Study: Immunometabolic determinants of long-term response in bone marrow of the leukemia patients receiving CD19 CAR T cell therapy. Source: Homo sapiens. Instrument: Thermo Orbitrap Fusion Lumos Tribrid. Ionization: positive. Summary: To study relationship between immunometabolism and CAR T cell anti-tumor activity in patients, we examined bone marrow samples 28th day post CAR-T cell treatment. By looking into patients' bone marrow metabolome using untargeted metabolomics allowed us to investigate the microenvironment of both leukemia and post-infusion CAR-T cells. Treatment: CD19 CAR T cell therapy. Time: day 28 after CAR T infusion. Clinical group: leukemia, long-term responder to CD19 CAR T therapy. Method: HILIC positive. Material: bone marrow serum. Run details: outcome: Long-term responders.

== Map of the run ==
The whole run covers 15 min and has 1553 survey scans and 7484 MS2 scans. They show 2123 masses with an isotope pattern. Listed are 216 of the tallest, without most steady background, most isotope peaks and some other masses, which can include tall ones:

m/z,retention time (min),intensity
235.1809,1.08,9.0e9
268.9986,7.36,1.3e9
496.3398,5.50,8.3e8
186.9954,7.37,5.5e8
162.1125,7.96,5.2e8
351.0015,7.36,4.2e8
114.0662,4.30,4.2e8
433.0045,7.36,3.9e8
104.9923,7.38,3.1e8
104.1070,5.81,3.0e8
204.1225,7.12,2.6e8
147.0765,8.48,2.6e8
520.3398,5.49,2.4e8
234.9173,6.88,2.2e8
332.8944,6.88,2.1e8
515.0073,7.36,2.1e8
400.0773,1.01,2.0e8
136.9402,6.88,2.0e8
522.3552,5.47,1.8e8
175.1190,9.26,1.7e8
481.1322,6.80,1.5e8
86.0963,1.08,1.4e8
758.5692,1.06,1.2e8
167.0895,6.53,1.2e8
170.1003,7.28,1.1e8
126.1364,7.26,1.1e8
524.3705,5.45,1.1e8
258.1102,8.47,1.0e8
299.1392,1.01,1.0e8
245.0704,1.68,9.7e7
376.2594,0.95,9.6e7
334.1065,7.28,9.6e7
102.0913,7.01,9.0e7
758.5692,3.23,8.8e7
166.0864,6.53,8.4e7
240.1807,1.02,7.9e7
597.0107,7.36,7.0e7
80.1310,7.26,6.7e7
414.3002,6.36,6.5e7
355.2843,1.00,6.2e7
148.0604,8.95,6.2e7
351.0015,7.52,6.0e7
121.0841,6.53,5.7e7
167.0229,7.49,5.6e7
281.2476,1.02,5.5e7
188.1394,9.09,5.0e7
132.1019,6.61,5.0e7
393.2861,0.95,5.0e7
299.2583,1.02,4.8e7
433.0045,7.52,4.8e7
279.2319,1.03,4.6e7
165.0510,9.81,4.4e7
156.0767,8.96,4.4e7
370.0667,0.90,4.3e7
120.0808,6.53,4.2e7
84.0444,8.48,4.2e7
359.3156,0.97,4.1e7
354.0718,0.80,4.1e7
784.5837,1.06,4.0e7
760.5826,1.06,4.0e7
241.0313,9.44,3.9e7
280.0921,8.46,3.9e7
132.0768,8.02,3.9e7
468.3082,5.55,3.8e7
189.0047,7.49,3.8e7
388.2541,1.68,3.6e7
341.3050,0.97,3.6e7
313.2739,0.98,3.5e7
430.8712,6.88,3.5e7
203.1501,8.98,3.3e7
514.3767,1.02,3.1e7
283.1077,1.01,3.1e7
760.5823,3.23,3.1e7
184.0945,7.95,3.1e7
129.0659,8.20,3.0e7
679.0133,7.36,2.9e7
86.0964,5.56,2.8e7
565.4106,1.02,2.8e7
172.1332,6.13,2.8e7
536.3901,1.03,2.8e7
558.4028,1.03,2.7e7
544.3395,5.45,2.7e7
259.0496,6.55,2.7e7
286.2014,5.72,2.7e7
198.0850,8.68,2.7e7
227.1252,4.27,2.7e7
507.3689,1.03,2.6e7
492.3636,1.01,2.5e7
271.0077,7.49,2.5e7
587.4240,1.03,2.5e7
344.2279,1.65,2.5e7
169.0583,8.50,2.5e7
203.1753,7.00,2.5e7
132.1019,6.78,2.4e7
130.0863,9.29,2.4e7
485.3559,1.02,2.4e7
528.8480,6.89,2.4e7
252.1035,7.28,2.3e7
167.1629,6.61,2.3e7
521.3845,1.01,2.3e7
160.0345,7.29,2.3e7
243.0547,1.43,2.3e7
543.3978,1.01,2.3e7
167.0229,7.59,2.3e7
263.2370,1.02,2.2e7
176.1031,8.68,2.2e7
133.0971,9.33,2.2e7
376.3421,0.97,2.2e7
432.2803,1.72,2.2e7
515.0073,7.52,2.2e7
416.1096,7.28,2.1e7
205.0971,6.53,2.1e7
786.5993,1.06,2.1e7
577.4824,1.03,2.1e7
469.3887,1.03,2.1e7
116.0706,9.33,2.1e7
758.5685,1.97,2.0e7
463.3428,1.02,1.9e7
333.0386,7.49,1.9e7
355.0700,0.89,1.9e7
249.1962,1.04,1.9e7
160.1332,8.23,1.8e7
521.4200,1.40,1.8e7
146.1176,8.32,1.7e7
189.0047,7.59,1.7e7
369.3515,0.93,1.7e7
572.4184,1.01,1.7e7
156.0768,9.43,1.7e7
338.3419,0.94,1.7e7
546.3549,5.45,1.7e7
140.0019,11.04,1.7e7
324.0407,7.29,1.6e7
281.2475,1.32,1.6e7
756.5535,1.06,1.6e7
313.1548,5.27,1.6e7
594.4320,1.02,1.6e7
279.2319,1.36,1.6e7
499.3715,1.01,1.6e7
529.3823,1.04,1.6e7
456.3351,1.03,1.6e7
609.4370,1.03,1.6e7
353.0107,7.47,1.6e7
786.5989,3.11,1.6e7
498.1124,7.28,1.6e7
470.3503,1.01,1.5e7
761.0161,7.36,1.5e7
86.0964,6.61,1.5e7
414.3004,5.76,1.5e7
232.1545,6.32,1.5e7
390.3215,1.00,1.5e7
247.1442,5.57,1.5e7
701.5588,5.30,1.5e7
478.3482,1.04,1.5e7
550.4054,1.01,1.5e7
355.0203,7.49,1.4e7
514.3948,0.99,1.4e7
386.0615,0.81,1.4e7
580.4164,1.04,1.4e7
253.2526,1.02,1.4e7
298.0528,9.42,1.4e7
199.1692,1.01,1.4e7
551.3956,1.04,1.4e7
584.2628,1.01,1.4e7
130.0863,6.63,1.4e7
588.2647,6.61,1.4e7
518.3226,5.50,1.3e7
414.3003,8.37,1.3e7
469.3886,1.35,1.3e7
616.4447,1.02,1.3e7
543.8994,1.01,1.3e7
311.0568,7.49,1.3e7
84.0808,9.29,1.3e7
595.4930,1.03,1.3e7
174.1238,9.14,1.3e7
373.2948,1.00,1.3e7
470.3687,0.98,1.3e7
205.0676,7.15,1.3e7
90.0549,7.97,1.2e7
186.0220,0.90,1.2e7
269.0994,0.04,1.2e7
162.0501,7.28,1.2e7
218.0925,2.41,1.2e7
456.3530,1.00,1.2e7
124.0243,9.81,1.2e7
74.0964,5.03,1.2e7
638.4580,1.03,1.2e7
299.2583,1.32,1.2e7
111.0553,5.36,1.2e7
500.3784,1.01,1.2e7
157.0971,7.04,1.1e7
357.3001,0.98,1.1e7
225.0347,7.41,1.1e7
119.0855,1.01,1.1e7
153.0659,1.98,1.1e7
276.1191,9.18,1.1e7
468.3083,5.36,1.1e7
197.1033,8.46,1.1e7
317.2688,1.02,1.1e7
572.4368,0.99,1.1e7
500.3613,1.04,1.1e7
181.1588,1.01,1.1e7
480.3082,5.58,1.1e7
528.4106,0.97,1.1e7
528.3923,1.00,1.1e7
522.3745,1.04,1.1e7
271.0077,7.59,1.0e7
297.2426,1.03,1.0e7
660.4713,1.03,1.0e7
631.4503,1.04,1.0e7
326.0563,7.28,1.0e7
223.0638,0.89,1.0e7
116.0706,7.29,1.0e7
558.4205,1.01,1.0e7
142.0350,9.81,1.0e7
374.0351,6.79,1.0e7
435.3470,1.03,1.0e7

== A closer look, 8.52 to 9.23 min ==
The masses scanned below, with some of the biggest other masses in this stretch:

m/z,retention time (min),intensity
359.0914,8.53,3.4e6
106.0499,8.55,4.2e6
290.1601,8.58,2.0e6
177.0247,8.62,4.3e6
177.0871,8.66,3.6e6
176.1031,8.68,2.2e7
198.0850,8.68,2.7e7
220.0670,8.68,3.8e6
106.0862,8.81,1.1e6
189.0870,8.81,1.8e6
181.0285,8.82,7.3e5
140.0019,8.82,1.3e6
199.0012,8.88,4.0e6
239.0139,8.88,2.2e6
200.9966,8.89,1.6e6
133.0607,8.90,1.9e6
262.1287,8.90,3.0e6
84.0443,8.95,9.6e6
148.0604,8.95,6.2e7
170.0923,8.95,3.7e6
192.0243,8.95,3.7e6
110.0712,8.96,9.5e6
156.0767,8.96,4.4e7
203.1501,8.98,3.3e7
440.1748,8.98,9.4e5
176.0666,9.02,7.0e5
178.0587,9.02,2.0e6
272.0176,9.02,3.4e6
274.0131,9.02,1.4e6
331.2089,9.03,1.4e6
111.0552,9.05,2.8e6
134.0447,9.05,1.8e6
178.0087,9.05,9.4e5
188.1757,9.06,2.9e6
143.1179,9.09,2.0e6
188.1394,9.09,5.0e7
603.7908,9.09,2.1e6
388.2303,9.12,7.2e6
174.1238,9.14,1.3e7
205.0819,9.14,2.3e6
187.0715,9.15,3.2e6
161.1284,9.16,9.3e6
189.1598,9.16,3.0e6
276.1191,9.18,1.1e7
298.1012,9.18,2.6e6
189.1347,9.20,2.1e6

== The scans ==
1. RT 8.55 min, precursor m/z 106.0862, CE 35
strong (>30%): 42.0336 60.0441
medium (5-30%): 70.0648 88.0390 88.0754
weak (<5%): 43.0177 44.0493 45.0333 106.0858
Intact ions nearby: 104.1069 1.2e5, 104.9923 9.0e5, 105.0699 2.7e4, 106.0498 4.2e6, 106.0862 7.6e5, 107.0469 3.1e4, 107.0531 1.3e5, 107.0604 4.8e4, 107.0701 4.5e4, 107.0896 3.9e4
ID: Likely formula C4H11NO2 ([M+H]+, ion C4H12NO2+).
Chance of each structure for C4H11NO2 [M+H]+:
Diethanolamine, OCCNCCO, p=0.13
other, p=0.87
Annotated peaks:
106.0858: C4H12NO2+ (precursor)
88.0754: C4H10NO+ loss of H2O
70.0648: C4H8N+ loss of 2 H2O
60.0441: C2H6NO+ loss of C2H6O
45.0333: C2H5O+ loss of C2H7NO
44.0493: C2H6N+ loss of C2H6O2
42.0336: C2H4N+

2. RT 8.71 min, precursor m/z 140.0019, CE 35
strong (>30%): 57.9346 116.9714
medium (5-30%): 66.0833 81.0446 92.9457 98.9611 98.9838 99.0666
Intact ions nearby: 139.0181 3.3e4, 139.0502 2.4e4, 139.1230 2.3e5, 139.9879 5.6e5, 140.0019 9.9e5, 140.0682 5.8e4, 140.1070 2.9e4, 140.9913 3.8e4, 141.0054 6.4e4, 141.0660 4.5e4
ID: Reads as inorganic or metal-containing ion.

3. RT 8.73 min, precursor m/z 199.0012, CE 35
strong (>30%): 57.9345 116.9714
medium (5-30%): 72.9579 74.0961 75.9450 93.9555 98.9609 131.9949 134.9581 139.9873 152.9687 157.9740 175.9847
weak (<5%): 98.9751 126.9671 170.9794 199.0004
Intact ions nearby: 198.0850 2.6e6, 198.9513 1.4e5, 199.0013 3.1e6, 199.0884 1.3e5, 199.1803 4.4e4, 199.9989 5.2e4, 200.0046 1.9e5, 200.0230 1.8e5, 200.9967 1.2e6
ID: Reads as inorganic or metal-containing ion.

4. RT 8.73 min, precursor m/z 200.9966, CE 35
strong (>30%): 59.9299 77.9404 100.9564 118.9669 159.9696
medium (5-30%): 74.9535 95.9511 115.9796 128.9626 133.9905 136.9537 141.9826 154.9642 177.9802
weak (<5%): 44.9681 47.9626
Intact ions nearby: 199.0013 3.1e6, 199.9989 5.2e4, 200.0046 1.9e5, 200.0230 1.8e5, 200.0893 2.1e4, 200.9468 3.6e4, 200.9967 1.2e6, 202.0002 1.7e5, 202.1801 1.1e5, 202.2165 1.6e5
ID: Reads as inorganic or metal-containing ion.

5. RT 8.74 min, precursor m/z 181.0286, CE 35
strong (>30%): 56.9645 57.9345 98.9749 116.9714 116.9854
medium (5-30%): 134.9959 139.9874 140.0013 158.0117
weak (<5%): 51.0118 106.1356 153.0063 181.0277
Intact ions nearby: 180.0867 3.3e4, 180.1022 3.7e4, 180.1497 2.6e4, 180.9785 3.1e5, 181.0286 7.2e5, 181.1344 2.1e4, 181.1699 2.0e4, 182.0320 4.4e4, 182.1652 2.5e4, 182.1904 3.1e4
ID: Reads as inorganic or metal-containing ion.

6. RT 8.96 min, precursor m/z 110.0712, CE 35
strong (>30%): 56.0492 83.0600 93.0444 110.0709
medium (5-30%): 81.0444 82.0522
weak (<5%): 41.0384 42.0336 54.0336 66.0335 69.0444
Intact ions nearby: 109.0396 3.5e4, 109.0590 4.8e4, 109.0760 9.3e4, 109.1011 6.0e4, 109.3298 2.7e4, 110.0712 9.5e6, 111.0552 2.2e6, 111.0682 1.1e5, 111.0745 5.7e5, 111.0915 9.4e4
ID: Ion formula C5H8N3+; adduct and structure open. May be an in-source fragment.
Annotated peaks:
110.0709: C5H8N3+ (precursor)
93.0444: C5H5N2+ loss of NH3
83.0600: C4H7N2+ loss of HCN
81.0444: C4H5N2+ loss of CH3N
56.0492: C3H6N+ loss of C2H2N2

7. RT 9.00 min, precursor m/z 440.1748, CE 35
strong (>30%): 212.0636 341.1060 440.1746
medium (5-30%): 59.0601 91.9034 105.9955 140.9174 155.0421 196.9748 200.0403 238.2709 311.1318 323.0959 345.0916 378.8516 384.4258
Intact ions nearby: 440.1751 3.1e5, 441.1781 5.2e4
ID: Likely formula C16H27N5O8 ([M+Na]+, ion C16H27N5NaO8+).
Chance of each structure for C16H27N5O8 [M+Na]+:
CC(C)C(NC(=O)CNC(=O)C(CC(N)=O)NC(=O)CCC(N)C(=O)O)C(=O)O (in silico), p=0.11
other, p=0.89
Annotated peaks:
440.1746: C16H27N5NaO8+ (precursor)
341.1060: C11H18N4NaO7+ loss of C5H9NO
323.0959: C11H16N4NaO6+ loss of C5H11NO2
311.1318: C11H20N4NaO5+ loss of C5H7NO3
212.0636: C6H11N3NaO4+
155.0421: C4H8N2NaO3+
59.0601: C2H7N2+

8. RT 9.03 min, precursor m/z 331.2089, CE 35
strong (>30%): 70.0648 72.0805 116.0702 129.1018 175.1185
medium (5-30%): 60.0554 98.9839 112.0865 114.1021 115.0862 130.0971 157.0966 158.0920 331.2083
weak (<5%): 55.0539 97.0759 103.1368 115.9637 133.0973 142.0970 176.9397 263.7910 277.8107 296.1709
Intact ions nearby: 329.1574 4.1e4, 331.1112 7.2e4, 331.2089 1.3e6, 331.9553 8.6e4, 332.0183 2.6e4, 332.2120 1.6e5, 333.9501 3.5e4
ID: [M+H]+ of C13H26N6O4; a weak lead is glycylvalylarginine, CC(C)C(NC(=O)CN)C(=O)NC(CCCN=C(N)N)C(=O)O or something close to it.
Annotated peaks:
331.2083: C13H27N6O4+ (precursor)
175.1185: C6H15N4O2+ loss of C7H12N2O2
158.0920: C6H12N3O2+ loss of C7H15N3O2
157.0966: C7H13N2O2+ loss of C6H14N4O2
130.0971: C5H12N3O+
129.1018: C6H13N2O+
116.0702: C5H10NO2+
115.0862: C5H11N2O+
114.1021: C5H12N3+
112.0865: C5H10N3+
72.0805: C4H10N+
70.0648: C4H8N+

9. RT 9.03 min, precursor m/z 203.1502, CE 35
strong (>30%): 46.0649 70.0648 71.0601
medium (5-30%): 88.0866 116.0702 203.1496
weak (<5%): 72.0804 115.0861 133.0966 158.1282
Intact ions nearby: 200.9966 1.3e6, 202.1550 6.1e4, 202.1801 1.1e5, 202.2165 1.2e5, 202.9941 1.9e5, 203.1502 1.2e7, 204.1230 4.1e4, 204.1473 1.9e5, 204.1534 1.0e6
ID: Best structure, with high confidence: Symmetric dimethylarginine, CN=C(NC)NCCCC(N)C(=O)O (C8H18N4O2, [M+H]+).
Chance of each structure for C8H18N4O2 [M+H]+:
Symmetric dimethylarginine, CN=C(NC)NCCCC(N)C(=O)O, p=0.92
other, p=0.08
Annotated peaks:
203.1496: C8H19N4O2+ (precursor)
158.1282: C7H16N3O+ loss of CH3NO
116.0702: C5H10NO2+ (*CCCC(N)C(=O)O)
88.0866: C3H10N3+ loss of C5H9NO2
72.0804: C4H10N+ loss of C4H9N3O2
71.0601: C3H7N2+ loss of C5H12N2O2
70.0648: C4H8N+ loss of C4H11N3O2
46.0649: C2H8N+ loss of C6H11N3O2

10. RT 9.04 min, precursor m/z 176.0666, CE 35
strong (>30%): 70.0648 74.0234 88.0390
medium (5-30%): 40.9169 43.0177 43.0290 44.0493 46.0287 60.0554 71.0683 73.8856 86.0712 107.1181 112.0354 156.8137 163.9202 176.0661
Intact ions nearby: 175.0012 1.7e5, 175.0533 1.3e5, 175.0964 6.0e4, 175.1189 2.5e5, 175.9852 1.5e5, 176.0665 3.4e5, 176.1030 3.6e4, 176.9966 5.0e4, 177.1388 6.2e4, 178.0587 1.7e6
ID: [M+H]+ of C5H9N3O4; best candidate, uncertain: Guanidinosuccinate, N=C(N)NC(CC(=O)O)C(=O)O. Class: Carboxylic acids and derivatives.
Chance of each structure for C5H9N3O4 [M+H]+:
Guanidinosuccinate, N=C(N)NC(CC(=O)O)C(=O)O, p=0.55
other, p=0.45
Annotated peaks:
176.0661: C5H10N3O4+ (precursor)
88.0390: C3H6NO2+ loss of C2H4N2O2
86.0712: C3H8N3+ loss of C2H2O4
74.0234: C2H4NO2+ loss of C3H6N2O2
70.0648: C4H8N+ loss of CH2N2O4
46.0287: CH4NO+ loss of C4H6N2O3
44.0493: C2H6N+ loss of C3H4N2O4
43.0177: C2H3O+ loss of C3H7N3O3

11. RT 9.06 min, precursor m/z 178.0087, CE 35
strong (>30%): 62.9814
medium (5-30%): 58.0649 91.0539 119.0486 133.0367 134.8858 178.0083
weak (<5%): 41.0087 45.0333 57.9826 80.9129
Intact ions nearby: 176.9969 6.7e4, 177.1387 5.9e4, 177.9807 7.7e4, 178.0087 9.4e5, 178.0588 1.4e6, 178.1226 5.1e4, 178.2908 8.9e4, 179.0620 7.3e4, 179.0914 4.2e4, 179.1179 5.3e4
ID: No confident formula. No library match. The spectrum may be mixed.

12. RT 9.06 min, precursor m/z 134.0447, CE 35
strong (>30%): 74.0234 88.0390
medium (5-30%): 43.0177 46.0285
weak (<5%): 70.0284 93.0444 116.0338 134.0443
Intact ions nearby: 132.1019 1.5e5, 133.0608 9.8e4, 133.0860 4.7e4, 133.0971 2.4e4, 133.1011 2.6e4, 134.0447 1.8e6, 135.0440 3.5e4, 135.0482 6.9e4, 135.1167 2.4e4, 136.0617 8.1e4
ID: [M+H]+, C4H7NO4, NC(CC(=O)O)C(=O)O, Aspartic acid [level 2].
Annotated peaks:
134.0443: C4H8NO4+ (precursor)
116.0338: C4H6NO3+ loss of H2O
88.0390: C3H6NO2+ loss of CH2O2
74.0234: C2H4NO2+ loss of C2H4O2
70.0284: C3H4NO+ loss of CH2O2 + H2O
46.0285: CH4NO+ loss of C3H4O3
43.0177: C2H3O+ loss of C2H5NO3

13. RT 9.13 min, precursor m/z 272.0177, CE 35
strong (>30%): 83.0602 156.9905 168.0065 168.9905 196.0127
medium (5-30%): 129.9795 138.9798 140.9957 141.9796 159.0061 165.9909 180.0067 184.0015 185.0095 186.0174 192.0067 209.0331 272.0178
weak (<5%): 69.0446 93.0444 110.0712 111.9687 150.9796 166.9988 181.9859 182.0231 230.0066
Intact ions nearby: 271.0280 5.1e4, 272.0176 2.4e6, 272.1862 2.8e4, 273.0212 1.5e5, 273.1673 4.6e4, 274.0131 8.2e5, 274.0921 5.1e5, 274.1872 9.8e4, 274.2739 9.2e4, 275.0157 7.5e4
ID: Mass differences fit C3H2O3 to 186.0174. No confident formula. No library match.

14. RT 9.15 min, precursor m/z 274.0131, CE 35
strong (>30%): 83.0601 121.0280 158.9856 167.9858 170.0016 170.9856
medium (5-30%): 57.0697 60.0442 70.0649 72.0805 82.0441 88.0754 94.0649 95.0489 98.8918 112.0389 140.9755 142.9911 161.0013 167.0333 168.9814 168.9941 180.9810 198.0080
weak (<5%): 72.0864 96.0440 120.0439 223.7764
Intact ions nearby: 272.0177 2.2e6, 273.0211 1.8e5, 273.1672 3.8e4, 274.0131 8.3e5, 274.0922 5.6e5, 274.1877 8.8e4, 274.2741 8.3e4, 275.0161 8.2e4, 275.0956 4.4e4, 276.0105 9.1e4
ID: Candidate ion formulas, none certain: C8H8N3O6S+, score 0.76. The first would be C8H7N3O6S as [M+H]+. If C8H8N3O6S+: assigned product ions: 170.9856 C5H3N2O3S+, 170.0016 C5H4N3O2S+, 168.9941 C7H5O3S+, 161.0013 C4H5N2O3S+, 158.9856 C4H3N2O3S+, 142.9911 C4H3N2O2S+, 140.9755 C4HN2O2S+, 121.0280 C7H5O2+, 120.0439 C7H6NO+, 112.0389 C5H6NO2+, 96.0440 C5H6NO+, 95.0489 C6H7O+, 94.0649 C6H8N+. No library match.

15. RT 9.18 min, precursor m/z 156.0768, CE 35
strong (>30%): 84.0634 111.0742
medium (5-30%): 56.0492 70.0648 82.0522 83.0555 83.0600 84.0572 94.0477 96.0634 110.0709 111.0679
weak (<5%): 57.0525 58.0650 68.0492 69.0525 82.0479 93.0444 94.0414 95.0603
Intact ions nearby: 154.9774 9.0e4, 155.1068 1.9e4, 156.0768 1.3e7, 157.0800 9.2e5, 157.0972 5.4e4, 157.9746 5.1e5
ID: Ion formula C6H10N3O2+; adduct and structure open. Some main peaks are unassigned, so the spectrum may be mixed.

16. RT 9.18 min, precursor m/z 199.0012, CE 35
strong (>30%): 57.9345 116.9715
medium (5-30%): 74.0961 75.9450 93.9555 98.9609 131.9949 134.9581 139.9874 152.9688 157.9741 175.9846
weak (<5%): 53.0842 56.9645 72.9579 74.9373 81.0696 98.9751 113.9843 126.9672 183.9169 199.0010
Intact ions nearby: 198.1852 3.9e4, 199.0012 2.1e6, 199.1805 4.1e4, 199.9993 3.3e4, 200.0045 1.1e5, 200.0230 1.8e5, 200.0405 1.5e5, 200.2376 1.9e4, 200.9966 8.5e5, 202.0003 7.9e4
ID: Reads as inorganic or metal-containing ion.

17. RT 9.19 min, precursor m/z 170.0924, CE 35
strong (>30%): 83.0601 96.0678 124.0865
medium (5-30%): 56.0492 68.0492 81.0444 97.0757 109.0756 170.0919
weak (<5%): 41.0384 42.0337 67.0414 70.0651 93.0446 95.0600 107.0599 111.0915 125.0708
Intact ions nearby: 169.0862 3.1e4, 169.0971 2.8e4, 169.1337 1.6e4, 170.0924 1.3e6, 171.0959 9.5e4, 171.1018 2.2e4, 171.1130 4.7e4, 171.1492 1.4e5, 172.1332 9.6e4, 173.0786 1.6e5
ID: [M+H]+ of C7H11N3O2, probably 1-Methyl-L-histidine, Cn1cnc(CC(N)C(=O)O)c1. Class: Carboxylic acids and derivatives.
Chance of each structure for C7H11N3O2 [M+H]+:
1-Methyl-L-histidine, Cn1cnc(CC(N)C(=O)O)c1, p=0.88
other, p=0.12
Annotated peaks:
170.0919: C7H12N3O2+ (precursor)
124.0865: C6H10N3+ loss of CH2O2
109.0756: C6H9N2+ loss of CH3NO2
97.0757: C5H9N2+ (*Cc1cn(C)cn1)
83.0601: C4H7N2+ (*c1cn(C)cn1)
81.0444: C4H5N2+ (*c1cn(C)cn1)
68.0492: C4H6N+ loss of C3H6N2O2
56.0492: C3H6N+ loss of C4H6N2O2

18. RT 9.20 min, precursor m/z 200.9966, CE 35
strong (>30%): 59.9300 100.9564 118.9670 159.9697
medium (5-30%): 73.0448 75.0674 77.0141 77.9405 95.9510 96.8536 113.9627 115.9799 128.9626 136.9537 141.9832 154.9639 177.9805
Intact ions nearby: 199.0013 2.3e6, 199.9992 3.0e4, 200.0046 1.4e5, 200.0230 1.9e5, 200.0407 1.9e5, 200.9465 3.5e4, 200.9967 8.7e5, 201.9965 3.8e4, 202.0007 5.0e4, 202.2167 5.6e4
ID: Reads as inorganic or metal-containing ion.

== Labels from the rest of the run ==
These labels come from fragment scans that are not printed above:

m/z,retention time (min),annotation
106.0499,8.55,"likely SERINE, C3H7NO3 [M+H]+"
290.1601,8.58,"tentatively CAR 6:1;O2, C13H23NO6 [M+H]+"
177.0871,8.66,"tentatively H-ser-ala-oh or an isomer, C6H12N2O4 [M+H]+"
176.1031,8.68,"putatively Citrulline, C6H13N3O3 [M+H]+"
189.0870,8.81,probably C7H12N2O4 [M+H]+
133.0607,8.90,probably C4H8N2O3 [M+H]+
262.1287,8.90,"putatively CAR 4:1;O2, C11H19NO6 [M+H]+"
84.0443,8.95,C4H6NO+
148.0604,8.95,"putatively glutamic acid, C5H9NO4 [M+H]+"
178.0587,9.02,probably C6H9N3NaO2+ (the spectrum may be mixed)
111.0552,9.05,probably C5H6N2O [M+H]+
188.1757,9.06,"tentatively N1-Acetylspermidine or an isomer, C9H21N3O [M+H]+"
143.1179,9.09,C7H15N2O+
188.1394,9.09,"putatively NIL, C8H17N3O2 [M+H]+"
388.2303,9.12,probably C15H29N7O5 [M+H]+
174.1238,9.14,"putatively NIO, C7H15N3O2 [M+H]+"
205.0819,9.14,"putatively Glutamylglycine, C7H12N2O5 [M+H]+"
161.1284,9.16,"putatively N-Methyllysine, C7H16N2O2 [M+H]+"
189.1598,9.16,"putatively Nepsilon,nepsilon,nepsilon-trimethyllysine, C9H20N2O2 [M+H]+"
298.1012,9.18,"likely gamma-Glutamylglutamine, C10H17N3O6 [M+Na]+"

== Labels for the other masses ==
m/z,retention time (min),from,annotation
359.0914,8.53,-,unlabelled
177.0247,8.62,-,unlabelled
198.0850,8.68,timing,probably [M+Na]+ of the molecule that gives 176.1031 (putatively Citrulline)
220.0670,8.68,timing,probably [M+2Na-H]+ of the molecule that gives 176.1031 (putatively Citrulline)
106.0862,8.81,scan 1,probably C4H11NO2 [M+H]+
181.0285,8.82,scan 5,probably an inorganic or metal-containing ion
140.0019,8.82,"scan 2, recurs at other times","probably an inorganic or metal-containing ion (perhaps background, or a peak's tail)"
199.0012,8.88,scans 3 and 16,probably an inorganic or metal-containing ion
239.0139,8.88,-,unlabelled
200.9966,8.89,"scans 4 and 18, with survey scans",probably an isotope peak of 199.0012
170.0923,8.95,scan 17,"likely 1-Methyl-L-histidine, C7H11N3O2 [M+H]+"
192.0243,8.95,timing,probably [M+2Na-H]+ of the molecule that gives 148.0604 (putatively glutamic acid)
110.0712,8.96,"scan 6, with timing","C5H8N3+, probably an in-source fragment of the molecule that gives 156.0767 (C6H10N3O2+)"
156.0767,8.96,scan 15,probably C6H10N3O2+ (the spectrum may be mixed)
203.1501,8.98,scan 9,"Symmetric dimethylarginine, C8H18N4O2 [M+H]+"
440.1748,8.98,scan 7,probably C16H27N5O8 [M+Na]+
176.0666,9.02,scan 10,"tentatively Guanidinosuccinate, C5H9N3O4 [M+H]+"
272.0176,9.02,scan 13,unlabelled
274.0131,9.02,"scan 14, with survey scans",probably an isotope peak of 272.0176
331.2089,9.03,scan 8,"tentatively glycylvalylarginine or an isomer, C13H26N6O4 [M+H]+"
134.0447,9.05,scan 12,"putatively Aspartic acid, C4H7NO4 [M+H]+"
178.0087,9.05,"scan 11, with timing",probably [M+2Na-H]+ of the molecule that gives 134.0447 (putatively Aspartic acid)
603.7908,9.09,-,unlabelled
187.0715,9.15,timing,probably [M+H-H2O]+ of the molecule that gives 205.0819 (putatively Glutamylglycine)
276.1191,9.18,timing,probably [M+H]+ of the molecule that gives 298.1012 (likely gamma-Glutamylglutamine)
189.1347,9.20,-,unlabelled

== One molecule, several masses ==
- At 8.68 min, 3 masses probably come from one molecule, putatively Citrulline (C6H13N3O3): 176.1031 [M+H]+, 198.0850 [M+Na]+ and 220.0670 [M+2Na-H]+.
- At 8.95 min, 2 masses probably come from one molecule, putatively glutamic acid (C5H9NO4): 148.0604 [M+H]+ and 192.0243 [M+2Na-H]+.
- At 9.05 min, 2 masses probably come from one molecule, putatively Aspartic acid (C4H7NO4): 134.0447 [M+H]+ and 178.0087 [M+2Na-H]+.
- At 9.14 min, 2 masses probably come from one molecule, putatively Glutamylglycine (C7H12N2O5): 205.0819 [M+H]+ and 187.0715 [M+H-H2O]+.
- At 9.18 min, 2 masses probably come from one molecule, likely gamma-Glutamylglutamine (C10H17N3O6): 298.1012 [M+Na]+ and 276.1191 [M+H]+.